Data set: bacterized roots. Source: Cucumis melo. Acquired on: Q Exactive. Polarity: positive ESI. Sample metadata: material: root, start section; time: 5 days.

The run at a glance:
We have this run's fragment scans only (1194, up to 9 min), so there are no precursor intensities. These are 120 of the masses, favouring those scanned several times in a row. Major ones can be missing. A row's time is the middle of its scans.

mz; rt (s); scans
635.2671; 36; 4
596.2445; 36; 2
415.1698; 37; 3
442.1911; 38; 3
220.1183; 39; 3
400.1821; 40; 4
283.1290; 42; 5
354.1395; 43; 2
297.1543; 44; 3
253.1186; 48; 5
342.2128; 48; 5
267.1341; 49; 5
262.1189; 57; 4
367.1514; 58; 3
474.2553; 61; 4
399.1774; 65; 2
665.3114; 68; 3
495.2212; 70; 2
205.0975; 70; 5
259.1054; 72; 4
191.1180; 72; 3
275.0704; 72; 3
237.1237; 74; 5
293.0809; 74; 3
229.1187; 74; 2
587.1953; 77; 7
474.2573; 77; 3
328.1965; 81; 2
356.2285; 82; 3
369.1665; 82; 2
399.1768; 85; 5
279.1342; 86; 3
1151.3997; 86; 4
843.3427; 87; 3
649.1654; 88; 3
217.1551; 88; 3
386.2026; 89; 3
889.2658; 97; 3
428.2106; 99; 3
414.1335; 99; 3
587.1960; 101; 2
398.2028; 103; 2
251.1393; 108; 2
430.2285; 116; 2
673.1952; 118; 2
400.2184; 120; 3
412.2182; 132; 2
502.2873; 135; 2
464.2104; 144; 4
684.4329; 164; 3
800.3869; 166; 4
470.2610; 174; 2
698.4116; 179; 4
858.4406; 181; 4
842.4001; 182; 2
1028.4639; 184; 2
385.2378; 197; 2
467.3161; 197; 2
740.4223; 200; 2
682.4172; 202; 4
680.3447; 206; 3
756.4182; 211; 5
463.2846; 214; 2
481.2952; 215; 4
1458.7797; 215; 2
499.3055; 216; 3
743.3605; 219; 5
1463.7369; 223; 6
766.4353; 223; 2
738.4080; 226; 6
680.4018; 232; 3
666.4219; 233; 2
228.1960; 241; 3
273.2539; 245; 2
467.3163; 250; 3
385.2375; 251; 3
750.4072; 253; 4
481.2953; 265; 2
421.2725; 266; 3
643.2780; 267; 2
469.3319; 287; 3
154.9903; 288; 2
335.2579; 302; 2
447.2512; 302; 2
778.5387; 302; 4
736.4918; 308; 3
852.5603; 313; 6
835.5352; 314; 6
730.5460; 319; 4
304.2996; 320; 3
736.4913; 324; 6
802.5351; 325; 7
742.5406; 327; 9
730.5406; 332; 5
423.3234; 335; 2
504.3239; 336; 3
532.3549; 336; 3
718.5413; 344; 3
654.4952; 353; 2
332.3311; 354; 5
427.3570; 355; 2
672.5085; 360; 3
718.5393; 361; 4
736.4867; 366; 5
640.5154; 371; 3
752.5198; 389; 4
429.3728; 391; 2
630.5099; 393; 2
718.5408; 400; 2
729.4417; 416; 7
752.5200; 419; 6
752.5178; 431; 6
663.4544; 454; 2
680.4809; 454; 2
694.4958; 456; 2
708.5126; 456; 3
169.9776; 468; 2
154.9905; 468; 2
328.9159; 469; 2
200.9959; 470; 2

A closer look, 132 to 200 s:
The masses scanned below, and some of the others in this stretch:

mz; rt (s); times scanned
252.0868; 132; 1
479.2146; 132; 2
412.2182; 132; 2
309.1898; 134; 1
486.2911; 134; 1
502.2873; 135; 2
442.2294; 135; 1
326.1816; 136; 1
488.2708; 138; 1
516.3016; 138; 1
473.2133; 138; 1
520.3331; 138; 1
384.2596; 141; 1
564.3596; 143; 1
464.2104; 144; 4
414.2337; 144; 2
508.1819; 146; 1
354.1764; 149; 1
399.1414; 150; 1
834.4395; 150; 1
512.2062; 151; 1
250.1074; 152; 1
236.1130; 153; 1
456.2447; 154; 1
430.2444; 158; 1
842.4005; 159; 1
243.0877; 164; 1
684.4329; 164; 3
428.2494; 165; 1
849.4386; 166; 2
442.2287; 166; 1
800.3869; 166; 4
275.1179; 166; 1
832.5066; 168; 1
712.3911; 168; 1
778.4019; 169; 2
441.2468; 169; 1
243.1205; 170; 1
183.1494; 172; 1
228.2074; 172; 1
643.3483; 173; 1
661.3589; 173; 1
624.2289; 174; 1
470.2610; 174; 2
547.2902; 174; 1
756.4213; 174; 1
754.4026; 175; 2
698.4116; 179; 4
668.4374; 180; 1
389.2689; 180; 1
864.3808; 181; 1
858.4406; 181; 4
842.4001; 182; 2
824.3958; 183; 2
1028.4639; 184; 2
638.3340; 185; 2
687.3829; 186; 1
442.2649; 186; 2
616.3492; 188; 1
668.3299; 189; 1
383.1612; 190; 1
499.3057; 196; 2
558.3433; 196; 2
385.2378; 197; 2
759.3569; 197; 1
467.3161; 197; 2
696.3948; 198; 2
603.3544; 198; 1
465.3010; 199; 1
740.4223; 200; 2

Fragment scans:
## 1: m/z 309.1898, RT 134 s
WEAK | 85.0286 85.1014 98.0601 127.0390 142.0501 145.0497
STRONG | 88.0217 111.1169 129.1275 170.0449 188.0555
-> Losses from the precursor: C6H12O6 to 129.1275. Low-mass fragments fit 142.0501 C6H8NO3+, 129.1275 C8H17O+, 111.1169 C8H15+, 85.0286 C4H5O2+.

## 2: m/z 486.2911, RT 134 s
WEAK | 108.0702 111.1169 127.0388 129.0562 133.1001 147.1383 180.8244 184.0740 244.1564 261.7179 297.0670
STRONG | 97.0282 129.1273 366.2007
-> Likely formula C21H40O11 ([M+NH4]+, ion C21H44NO11+).
Peaks: 147.1383 = C8H19O2+; 129.1273 = C8H17O+; 127.0388 = C6H7O3+; 111.1169 = C8H15+; 97.0282 = C5H5O2+

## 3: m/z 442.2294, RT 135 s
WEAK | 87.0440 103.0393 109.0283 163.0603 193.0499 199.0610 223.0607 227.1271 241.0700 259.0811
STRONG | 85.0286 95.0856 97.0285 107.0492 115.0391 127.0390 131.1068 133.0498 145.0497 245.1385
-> Likely formula C18H32O11 ([M+NH4]+, ion C18H36NO11+).
Peaks: 245.1385 = C12H21O5+; 241.0700 = C11H13O6+; 227.1271 = C12H19O4+; 223.0607 = C11H11O5+; 145.0497 = C6H9O4+; 133.0498 = C5H9O4+; 131.1068 = C7H15O2+; 127.0390 = C6H7O3+; 115.0391 = C5H7O3+; 109.0283 = C6H5O2+; 107.0492 = C7H7O+; 97.0285 = C5H5O2+; 95.0856 = C7H11+; 87.0440 = C4H7O2+; 85.0286 = C4H5O2+

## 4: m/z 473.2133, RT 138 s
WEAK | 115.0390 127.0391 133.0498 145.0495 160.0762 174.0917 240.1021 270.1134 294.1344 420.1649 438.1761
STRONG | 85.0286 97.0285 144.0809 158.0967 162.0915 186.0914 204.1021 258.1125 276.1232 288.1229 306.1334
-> Likely formula C21H29NO10 ([M+NH4]+, ion C21H33N2O10+).
Peaks: 438.1761 = C21H28NO9+; 420.1649 = C21H26NO8+; 306.1334 = C16H20NO5+; 294.1344 = C15H20NO5+; 276.1232 = C15H18NO4+; 258.1125 = C15H16NO3+; 240.1021 = C15H14NO2+; 204.1021 = C12H14NO2+; 186.0914 = C12H12NO+; 174.0917 = C11H12NO+; 162.0915 = C10H12NO+; 160.0762 = C10H10NO+; 158.0967 = C11H12N+; 145.0495 = C6H9O4+; 144.0809 = C10H10N+; 133.0498 = C5H9O4+; 127.0391 = C6H7O3+; 115.0390 = C5H7O3+; 97.0285 = C5H5O2+; 85.0286 = C4H5O2+

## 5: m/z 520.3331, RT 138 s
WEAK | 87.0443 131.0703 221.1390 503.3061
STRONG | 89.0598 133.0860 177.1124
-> [M+NH4]+ of undecaethylene glycol (C22H46O12); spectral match. OCCOCCOCCOCCOCCOCCOCCOCCOCCOCCOCCO.
Peaks: 503.3061 = C22H47O12+; 221.1390 = C10H21O5+ from *CCOCCOCCOCCOCCO; 177.1124 = C8H17O4+ from *CCOCCOCCOCCO; 133.0860 = C6H13O3+ from *CCOCCOCCO; 131.0703 = C6H11O3+; 89.0598 = C4H9O2+ from *CCOCCO; 87.0443 = C4H7O2+

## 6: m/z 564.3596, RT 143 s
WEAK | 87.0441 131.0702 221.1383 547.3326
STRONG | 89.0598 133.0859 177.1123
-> Neutral formula C24H50O13 ([M+NH4]+); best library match dodecaethylene glycol, SMILES OCCOCCOCCOCCOCCOCCOCCOCCOCCOCCOCCOCCO. Compound class: Organic oxygen compounds / Organooxygen compounds.
Peaks: 547.3326 = C24H51O13+; 221.1383 = C10H21O5+ from *CCOCCOCCOCCOCCO; 177.1123 = C8H17O4+ from *CCOCCOCCOCCO; 133.0859 = C6H13O3+ from *CCOCCOCCO; 131.0702 = C6H11O3+; 89.0598 = C4H9O2+ from *CCOCCO; 87.0441 = C4H7O2+

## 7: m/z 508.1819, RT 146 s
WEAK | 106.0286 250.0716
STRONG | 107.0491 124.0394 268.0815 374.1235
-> Ion formula probably C24H30NO11+. Likely class: Organooxygen compounds.
Peaks: 374.1235 = C19H20NO7+; 268.0815 = C12H14NO6+; 250.0716 = C12H12NO5+; 124.0394 = C6H6NO2+; 107.0491 = C7H7O+; 106.0286 = C6H4NO+

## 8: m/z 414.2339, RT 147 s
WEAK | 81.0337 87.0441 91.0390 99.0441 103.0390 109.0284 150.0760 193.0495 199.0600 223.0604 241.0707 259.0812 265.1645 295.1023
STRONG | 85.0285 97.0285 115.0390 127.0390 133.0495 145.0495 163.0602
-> Likely formula C17H32O10 ([M+NH4]+, ion C17H36NO10+). Likely class: Fatty Acyls.
Peaks: 223.0604 = C11H11O5+; 163.0602 = C6H11O5+; 145.0495 = C6H9O4+; 133.0495 = C5H9O4+; 127.0390 = C6H7O3+; 115.0390 = C5H7O3+; 109.0284 = C6H5O2+; 99.0441 = C5H7O2+; 97.0285 = C5H5O2+; 91.0390 = C3H7O3+; 85.0285 = C4H5O2+
Chance of each structure for C17H32O10 [M+NH4]+: 0.42 hexyl 6-O-pentopyranosylhexopyranoside, CCCCCCOC1OC(COC2OCC(O)C(O)C2O)C(O)C(O)C1O; 0.09 1-Hexanol arabinosylglucoside, CCCCCCOC1OC(COC2OC(CO)C(O)C2O)C(O)C(O)C1O; 0.49 none of these

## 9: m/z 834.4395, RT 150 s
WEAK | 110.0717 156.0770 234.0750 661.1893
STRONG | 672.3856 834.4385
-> Losses from the precursor: C6H10O5 to 672.3856. Low-mass fragments fit 156.0770 C6H10N3O2+.

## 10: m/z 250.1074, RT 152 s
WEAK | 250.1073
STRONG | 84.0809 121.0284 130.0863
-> Likely formula C13H15NO4 ([M+H]+, ion C13H16NO4+).
Peaks: 250.1073 = C13H16NO4+ precursor; 130.0863 = C6H12NO2+; 121.0284 = C7H5O2+; 84.0809 = C5H10N+
Chance of each structure for C13H15NO4 [M+H]+: 0.12 1-(4-hydroxybenzoyl)piperidine-2-carboxylic acid, O=C(O)C1CCCCN1C(=O)c1ccc(O)cc1; 0.05 1-(4-hydroxybenzoyl)-2-methylpyrrolidine-2-carboxylic acid, CC1(C(=O)O)CCCN1C(=O)c1ccc(O)cc1; 0.83 none of these

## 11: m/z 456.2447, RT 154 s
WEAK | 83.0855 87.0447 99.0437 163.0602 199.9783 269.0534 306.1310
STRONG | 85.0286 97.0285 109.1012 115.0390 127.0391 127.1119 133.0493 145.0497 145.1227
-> Likely formula C19H34O11 ([M+NH4]+, ion C19H38NO11+). Likely class: Fatty Acyls.
Peaks: 163.0602 = C6H11O5+; 145.1227 = C8H17O2+; 145.0497 = C6H9O4+; 133.0493 = C5H9O4+; 127.1119 = C8H15O+; 127.0391 = C6H7O3+; 115.0390 = C5H7O3+; 109.1012 = C8H13+; 99.0437 = C5H7O2+; 97.0285 = C5H5O2+; 85.0286 = C4H5O2+; 83.0855 = C6H11+

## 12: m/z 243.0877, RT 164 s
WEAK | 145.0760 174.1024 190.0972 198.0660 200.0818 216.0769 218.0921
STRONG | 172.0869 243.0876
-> lumichrome, C12H10N4O2, [M+H]+, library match (level 2). SMILES Cc1cc2nc3nc(O)nc(O)c3nc2cc1C. Class: Organoheterocyclic compounds > Pteridines and derivatives.
Peaks: 243.0876 = C12H11N4O2+ precursor; 216.0769 = C11H10N3O2+; 200.0818 = C11H10N3O+; 198.0660 = C11H8N3O+; 172.0869 = C10H10N3+

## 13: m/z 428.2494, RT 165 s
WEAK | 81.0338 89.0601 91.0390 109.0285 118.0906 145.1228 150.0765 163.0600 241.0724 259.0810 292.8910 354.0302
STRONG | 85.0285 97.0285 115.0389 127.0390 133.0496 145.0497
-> Likely formula C18H34O10 ([M+NH4]+, ion C18H38NO10+). Likely class: Fatty Acyls.
Peaks: 163.0600 = C6H11O5+; 150.0765 = C5H12NO4+; 145.1228 = C8H17O2+; 145.0497 = C6H9O4+; 133.0496 = C5H9O4+; 127.0390 = C6H7O3+; 115.0389 = C5H7O3+; 109.0285 = C6H5O2+; 97.0285 = C5H5O2+; 89.0601 = C4H9O2+; 85.0285 = C4H5O2+; 81.0338 = C5H5O+

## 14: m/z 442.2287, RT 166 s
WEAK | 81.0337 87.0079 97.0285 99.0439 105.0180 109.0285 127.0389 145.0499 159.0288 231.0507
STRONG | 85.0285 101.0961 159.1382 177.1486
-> Likely formula C18H32O11 ([M+NH4]+, ion C18H36NO11+).
Peaks: 177.1486 = C9H21O3+; 159.1382 = C9H19O2+; 145.0499 = C6H9O4+; 127.0389 = C6H7O3+; 109.0285 = C6H5O2+; 105.0180 = C3H5O4+; 101.0961 = C6H13O+; 97.0285 = C5H5O2+; 87.0079 = C3H3O3+; 85.0285 = C4H5O2+

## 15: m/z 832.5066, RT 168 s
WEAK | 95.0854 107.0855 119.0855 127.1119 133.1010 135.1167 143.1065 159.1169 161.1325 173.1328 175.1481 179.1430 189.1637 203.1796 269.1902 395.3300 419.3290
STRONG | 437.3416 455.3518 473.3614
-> Likely formula C42H70O15 ([M+NH4]+, ion C42H74NO15+).
Peaks: 473.3614 = C30H49O4+; 455.3518 = C30H47O3+; 437.3416 = C30H45O2+; 269.1902 = C19H25O+; 203.1796 = C15H23+; 189.1637 = C14H21+; 175.1481 = C13H19+; 173.1328 = C13H17+; 159.1169 = C12H15+; 135.1167 = C10H15+; 127.1119 = C8H15O+

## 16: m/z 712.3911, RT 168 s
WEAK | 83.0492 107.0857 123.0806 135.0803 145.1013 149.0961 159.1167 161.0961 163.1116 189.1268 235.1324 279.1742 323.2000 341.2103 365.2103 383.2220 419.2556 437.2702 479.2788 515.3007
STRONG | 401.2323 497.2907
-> Likely formula C36H54O13 ([M+NH4]+, ion C36H58NO13+). Likely class: Steroids and steroid derivatives.
Peaks: 515.3007 = C30H43O7+; 401.2323 = C24H33O5+; 383.2220 = C24H31O4+; 365.2103 = C24H29O3+; 341.2103 = C22H29O3+; 323.2000 = C22H27O2+; 279.1742 = C20H23O+; 235.1324 = C14H19O3+; 189.1268 = C13H17O+; 163.1116 = C11H15O+; 161.0961 = C11H13O+; 149.0961 = C10H13O+; 145.1013 = C11H13+; 135.0803 = C9H11O+; 83.0492 = C5H7O+

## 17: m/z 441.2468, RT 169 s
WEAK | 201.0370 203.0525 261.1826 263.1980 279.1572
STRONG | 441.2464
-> Likely formula C21H38O8 ([M+Na]+, ion C21H38NaO8+).
Peaks: 441.2464 = C21H38NaO8+ precursor; 279.1572 = C14H24NaO4+; 263.1980 = C15H28NaO2+; 261.1826 = C15H26NaO2+; 203.0525 = C6H12NaO6+; 201.0370 = C6H10NaO6+

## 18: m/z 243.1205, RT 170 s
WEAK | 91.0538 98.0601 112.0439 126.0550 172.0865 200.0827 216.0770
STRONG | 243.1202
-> Low-mass fragments fit 98.0601 C5H8NO+, 91.0538 C7H7+.

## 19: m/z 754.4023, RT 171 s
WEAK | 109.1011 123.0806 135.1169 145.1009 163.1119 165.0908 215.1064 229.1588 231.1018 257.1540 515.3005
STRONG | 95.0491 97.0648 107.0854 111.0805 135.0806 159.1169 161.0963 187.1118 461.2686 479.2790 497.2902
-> Likely formula C38H56O14 ([M+NH4]+, ion C38H60NO14+).
Peaks: 515.3005 = C30H43O7+; 497.2902 = C30H41O6+; 257.1540 = C17H21O2+; 231.1018 = C14H15O3+; 229.1588 = C16H21O+; 215.1064 = C14H15O2+; 187.1118 = C13H15O+; 165.0908 = C10H13O2+; 163.1119 = C11H15O+; 161.0963 = C11H13O+; 159.1169 = C12H15+; 145.1009 = C11H13+; 135.1169 = C10H15+; 135.0806 = C9H11O+; 123.0806 = C8H11O+; 111.0805 = C7H11O+; 109.1011 = C8H13+; 107.0854 = C8H11+; 97.0648 = C6H9O+; 95.0491 = C6H7O+
Chance of each structure for C38H56O14 [M+NH4]+: 0.07 CC(=O)OC(C)(C)C=CC(=O)C(C)(O)C1C(O)CC2(C)C3C(O)C=C4C(CC(OC5OC(CO)C(O)C(O)C5O)C(=O)C4(C)C)C3(C)C(=O)CC12C (in silico); 0.03 CC(=O)OC(C)(C)C=CC(=O)C(C)(O)C1C(O)CC2(C)C3CC=C4C(CC(OC5OC(CO)C(O)C(O)C5O)C(=O)C4(C)C)C3(CO)C(=O)CC12C; 0.90 none of these

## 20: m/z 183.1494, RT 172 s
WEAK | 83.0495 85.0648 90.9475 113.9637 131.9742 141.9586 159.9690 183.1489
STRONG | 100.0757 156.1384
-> Likely formula C10H18N2O ([M+H]+, ion C10H19N2O+).
Peaks: 183.1489 = C10H19N2O+ precursor; 156.1384 = C9H18NO+; 100.0757 = C5H10NO+; 85.0648 = C5H9O+

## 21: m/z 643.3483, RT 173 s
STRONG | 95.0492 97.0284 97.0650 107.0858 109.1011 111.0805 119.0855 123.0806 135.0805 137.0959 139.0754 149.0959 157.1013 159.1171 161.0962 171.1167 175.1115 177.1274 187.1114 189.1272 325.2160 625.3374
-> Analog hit: 3-Epi-Isocucurbitacin D | CC(C)(O)C=CC(=O)C(C)(O)C1C(O)CC2(C)C3CC=C4C(CC(=O)C(O)C4(C)C)C3(C)C(=O)CC12C | [M+H-2H2O]+ | delta +162.0528 | +C6H10O5. 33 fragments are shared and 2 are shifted. That gives C36H51O10+. The link is tentative.
Peaks: 625.3374 = C36H49O9+; 189.1272 = C13H17O+; 187.1114 = C13H15O+; 177.1274 = C12H17O+; 175.1115 = C12H15O+; 171.1167 = C13H15+; 161.0962 = C11H13O+; 159.1171 = C12H15+; 157.1013 = C12H13+; 149.0959 = C10H13O+; 139.0754 = C8H11O2+; 137.0959 = C9H13O+; 135.0805 = C9H11O+; 123.0806 = C8H11O+; 119.0855 = C9H11+; 111.0805 = C7H11O+; 109.1011 = C8H13+; 107.0858 = C8H11+; 97.0650 = C6H9O+; 95.0492 = C6H7O+

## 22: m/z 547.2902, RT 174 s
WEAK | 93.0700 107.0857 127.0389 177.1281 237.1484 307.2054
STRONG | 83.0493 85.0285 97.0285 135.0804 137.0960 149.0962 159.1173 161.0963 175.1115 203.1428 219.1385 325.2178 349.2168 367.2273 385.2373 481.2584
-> Ion formula C30H43O9+; adduct and structure open. Likely class: Steroids and steroid derivatives.
Peaks: 481.2584 = C29H37O6+; 385.2373 = C24H33O4+; 367.2273 = C24H31O3+; 349.2168 = C24H29O2+; 325.2178 = C22H29O2+; 307.2054 = C22H27O+; 237.1484 = C14H21O3+; 219.1385 = C14H19O2+; 203.1428 = C14H19O+; 177.1281 = C12H17O+; 175.1115 = C12H15O+; 161.0963 = C11H13O+; 159.1173 = C12H15+; 149.0962 = C10H13O+; 137.0960 = C9H13O+; 135.0804 = C9H11O+; 127.0389 = C6H7O3+; 107.0857 = C8H11+; 97.0285 = C5H5O2+; 93.0700 = C7H9+; 85.0285 = C4H5O2+; 83.0493 = C5H7O+

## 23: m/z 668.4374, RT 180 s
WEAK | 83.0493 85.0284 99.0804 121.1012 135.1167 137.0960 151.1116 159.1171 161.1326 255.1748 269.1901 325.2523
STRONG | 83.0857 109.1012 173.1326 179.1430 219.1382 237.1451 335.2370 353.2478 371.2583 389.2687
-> Likely formula C36H58O10 ([M+NH4]+, ion C36H62NO10+). Likely class: Steroids and steroid derivatives.
Peaks: 389.2687 = C24H37O4+; 371.2583 = C24H35O3+; 353.2478 = C24H33O2+; 335.2370 = C24H31O+; 325.2523 = C23H33O+; 269.1901 = C19H25O+; 255.1748 = C18H23O+; 219.1382 = C14H19O2+; 179.1430 = C12H19O+; 173.1326 = C13H17+; 161.1326 = C12H17+; 159.1171 = C12H15+; 151.1116 = C10H15O+; 137.0960 = C9H13O+; 135.1167 = C10H15+; 121.1012 = C9H13+; 109.1012 = C8H13+; 99.0804 = C6H11O+; 85.0284 = C4H5O2+; 83.0857 = C6H11+; 83.0493 = C5H7O+

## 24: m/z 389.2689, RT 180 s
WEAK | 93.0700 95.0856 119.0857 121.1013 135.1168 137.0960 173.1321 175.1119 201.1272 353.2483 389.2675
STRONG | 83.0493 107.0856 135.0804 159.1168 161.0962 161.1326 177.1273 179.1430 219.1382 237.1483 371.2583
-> Ion formula C24H37O4+; adduct and structure open.
Peaks: 389.2675 = C24H37O4+ precursor; 371.2583 = C24H35O3+; 353.2483 = C24H33O2+; 237.1483 = C14H21O3+; 219.1382 = C14H19O2+; 201.1272 = C14H17O+; 179.1430 = C12H19O+; 177.1273 = C12H17O+; 175.1119 = C12H15O+; 173.1321 = C13H17+; 161.1326 = C12H17+; 161.0962 = C11H13O+; 159.1168 = C12H15+; 137.0960 = C9H13O+; 135.1168 = C10H15+; 135.0804 = C9H11O+; 121.1013 = C9H13+; 119.0857 = C9H11+; 107.0856 = C8H11+; 95.0856 = C7H11+; 93.0700 = C7H9+; 83.0493 = C5H7O+

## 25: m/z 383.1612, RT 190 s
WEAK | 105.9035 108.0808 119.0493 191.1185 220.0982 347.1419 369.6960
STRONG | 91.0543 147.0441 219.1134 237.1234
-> Formula candidates: C21H23N2O5+, score 0.52. If right, neutral C21H22N2O5, [M+H]+. Under C21H23N2O5+: fragment formulas: 237.1234 C12H17N2O3+, 219.1134 C12H15N2O2+, 191.1185 C11H15N2O+, 147.0441 C9H7O2+, 119.0493 C8H7O+, 108.0808 C7H10N+, 91.0543 C7H7+.

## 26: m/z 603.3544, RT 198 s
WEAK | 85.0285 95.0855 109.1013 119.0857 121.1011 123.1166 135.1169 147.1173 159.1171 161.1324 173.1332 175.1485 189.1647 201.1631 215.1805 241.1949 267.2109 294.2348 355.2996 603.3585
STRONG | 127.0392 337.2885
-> Formula candidates: C34H51O9+, score 0.61. If right, neutral C34H50O9, [M+H]+. Under C34H51O9+: assigned ions: 355.2996 C25H39O+, 337.2885 C25H37+, 267.2109 C20H27+, 241.1949 C18H25+, 215.1805 C16H23+, 201.1631 C15H21+, 189.1647 C14H21+, 175.1485 C13H19+, 173.1332 C13H17+, 161.1324 C12H17+, 159.1171 C12H15+, 147.1173 C11H15+, 135.1169 C10H15+, 127.0392 C6H7O3+, 123.1166 C9H15+, 121.1011 C9H13+, 119.0857 C9H11+, 109.1013 C8H13+, 95.0855 C7H11+, 85.0285 C4H5O2+.

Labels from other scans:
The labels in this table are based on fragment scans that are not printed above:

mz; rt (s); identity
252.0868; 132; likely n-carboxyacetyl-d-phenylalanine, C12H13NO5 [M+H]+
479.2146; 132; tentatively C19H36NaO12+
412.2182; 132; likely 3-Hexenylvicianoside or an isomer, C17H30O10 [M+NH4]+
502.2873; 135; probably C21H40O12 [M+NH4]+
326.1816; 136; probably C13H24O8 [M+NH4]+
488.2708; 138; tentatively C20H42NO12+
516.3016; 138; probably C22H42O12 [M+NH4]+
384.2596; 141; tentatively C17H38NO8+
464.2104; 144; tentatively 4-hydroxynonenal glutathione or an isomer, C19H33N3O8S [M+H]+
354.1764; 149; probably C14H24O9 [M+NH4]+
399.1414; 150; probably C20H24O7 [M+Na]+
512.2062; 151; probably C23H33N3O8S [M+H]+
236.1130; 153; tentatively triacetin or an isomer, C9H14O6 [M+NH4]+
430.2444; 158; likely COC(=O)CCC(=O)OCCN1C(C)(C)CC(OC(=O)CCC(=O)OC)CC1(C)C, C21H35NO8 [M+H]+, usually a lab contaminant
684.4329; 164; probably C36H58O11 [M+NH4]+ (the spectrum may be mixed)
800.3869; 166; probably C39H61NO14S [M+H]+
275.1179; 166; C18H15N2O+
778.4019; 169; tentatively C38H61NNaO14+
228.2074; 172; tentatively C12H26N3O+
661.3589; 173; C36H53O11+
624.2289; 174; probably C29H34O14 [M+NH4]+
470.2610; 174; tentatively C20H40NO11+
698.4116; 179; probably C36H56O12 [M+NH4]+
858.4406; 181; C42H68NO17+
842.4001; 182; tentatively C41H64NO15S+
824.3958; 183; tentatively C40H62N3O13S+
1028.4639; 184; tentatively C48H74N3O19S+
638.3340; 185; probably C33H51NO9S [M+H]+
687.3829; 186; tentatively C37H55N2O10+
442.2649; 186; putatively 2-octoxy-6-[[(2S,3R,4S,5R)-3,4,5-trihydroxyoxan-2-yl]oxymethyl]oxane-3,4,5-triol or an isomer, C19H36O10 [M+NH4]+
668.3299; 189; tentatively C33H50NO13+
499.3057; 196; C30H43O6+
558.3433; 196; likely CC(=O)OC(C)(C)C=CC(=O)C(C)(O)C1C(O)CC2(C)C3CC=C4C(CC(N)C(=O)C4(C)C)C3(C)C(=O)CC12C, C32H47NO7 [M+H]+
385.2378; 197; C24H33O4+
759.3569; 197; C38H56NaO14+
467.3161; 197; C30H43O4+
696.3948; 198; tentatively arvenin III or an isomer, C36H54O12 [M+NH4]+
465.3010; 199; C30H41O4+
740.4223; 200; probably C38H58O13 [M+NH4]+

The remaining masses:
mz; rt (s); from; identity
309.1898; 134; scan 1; no label
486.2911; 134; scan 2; probably C21H40O11 [M+NH4]+
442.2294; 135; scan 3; probably C18H32O11 [M+NH4]+
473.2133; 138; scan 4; probably C21H29NO10 [M+NH4]+
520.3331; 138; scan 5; putatively undecaethylene glycol, C22H46O12 [M+NH4]+, usually a lab contaminant
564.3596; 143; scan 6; putatively dodecaethylene glycol, C24H50O13 [M+NH4]+, usually a lab contaminant
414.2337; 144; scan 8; probably C17H32O10 [M+NH4]+
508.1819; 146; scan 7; tentatively C24H30NO11+
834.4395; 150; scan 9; no label
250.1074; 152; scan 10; probably C13H15NO4 [M+H]+
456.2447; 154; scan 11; probably C19H34O11 [M+NH4]+
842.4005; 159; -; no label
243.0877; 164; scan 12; putatively lumichrome, C12H10N4O2 [M+H]+
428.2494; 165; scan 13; probably C18H34O10 [M+NH4]+
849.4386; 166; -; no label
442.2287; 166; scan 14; probably C18H32O11 [M+NH4]+
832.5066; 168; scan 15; probably C42H70O15 [M+NH4]+
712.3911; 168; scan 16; probably C36H54O13 [M+NH4]+
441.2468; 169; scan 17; probably C21H38O8 [M+Na]+
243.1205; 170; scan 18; no label
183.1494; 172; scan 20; probably C10H18N2O [M+H]+
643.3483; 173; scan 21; C36H51O10+
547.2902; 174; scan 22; C30H43O9+
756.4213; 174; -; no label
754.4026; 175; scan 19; probably C38H56O14 [M+NH4]+
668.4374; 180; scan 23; probably C36H58O10 [M+NH4]+
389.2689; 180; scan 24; C24H37O4+
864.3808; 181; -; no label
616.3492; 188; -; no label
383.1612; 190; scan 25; no label
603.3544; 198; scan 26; no label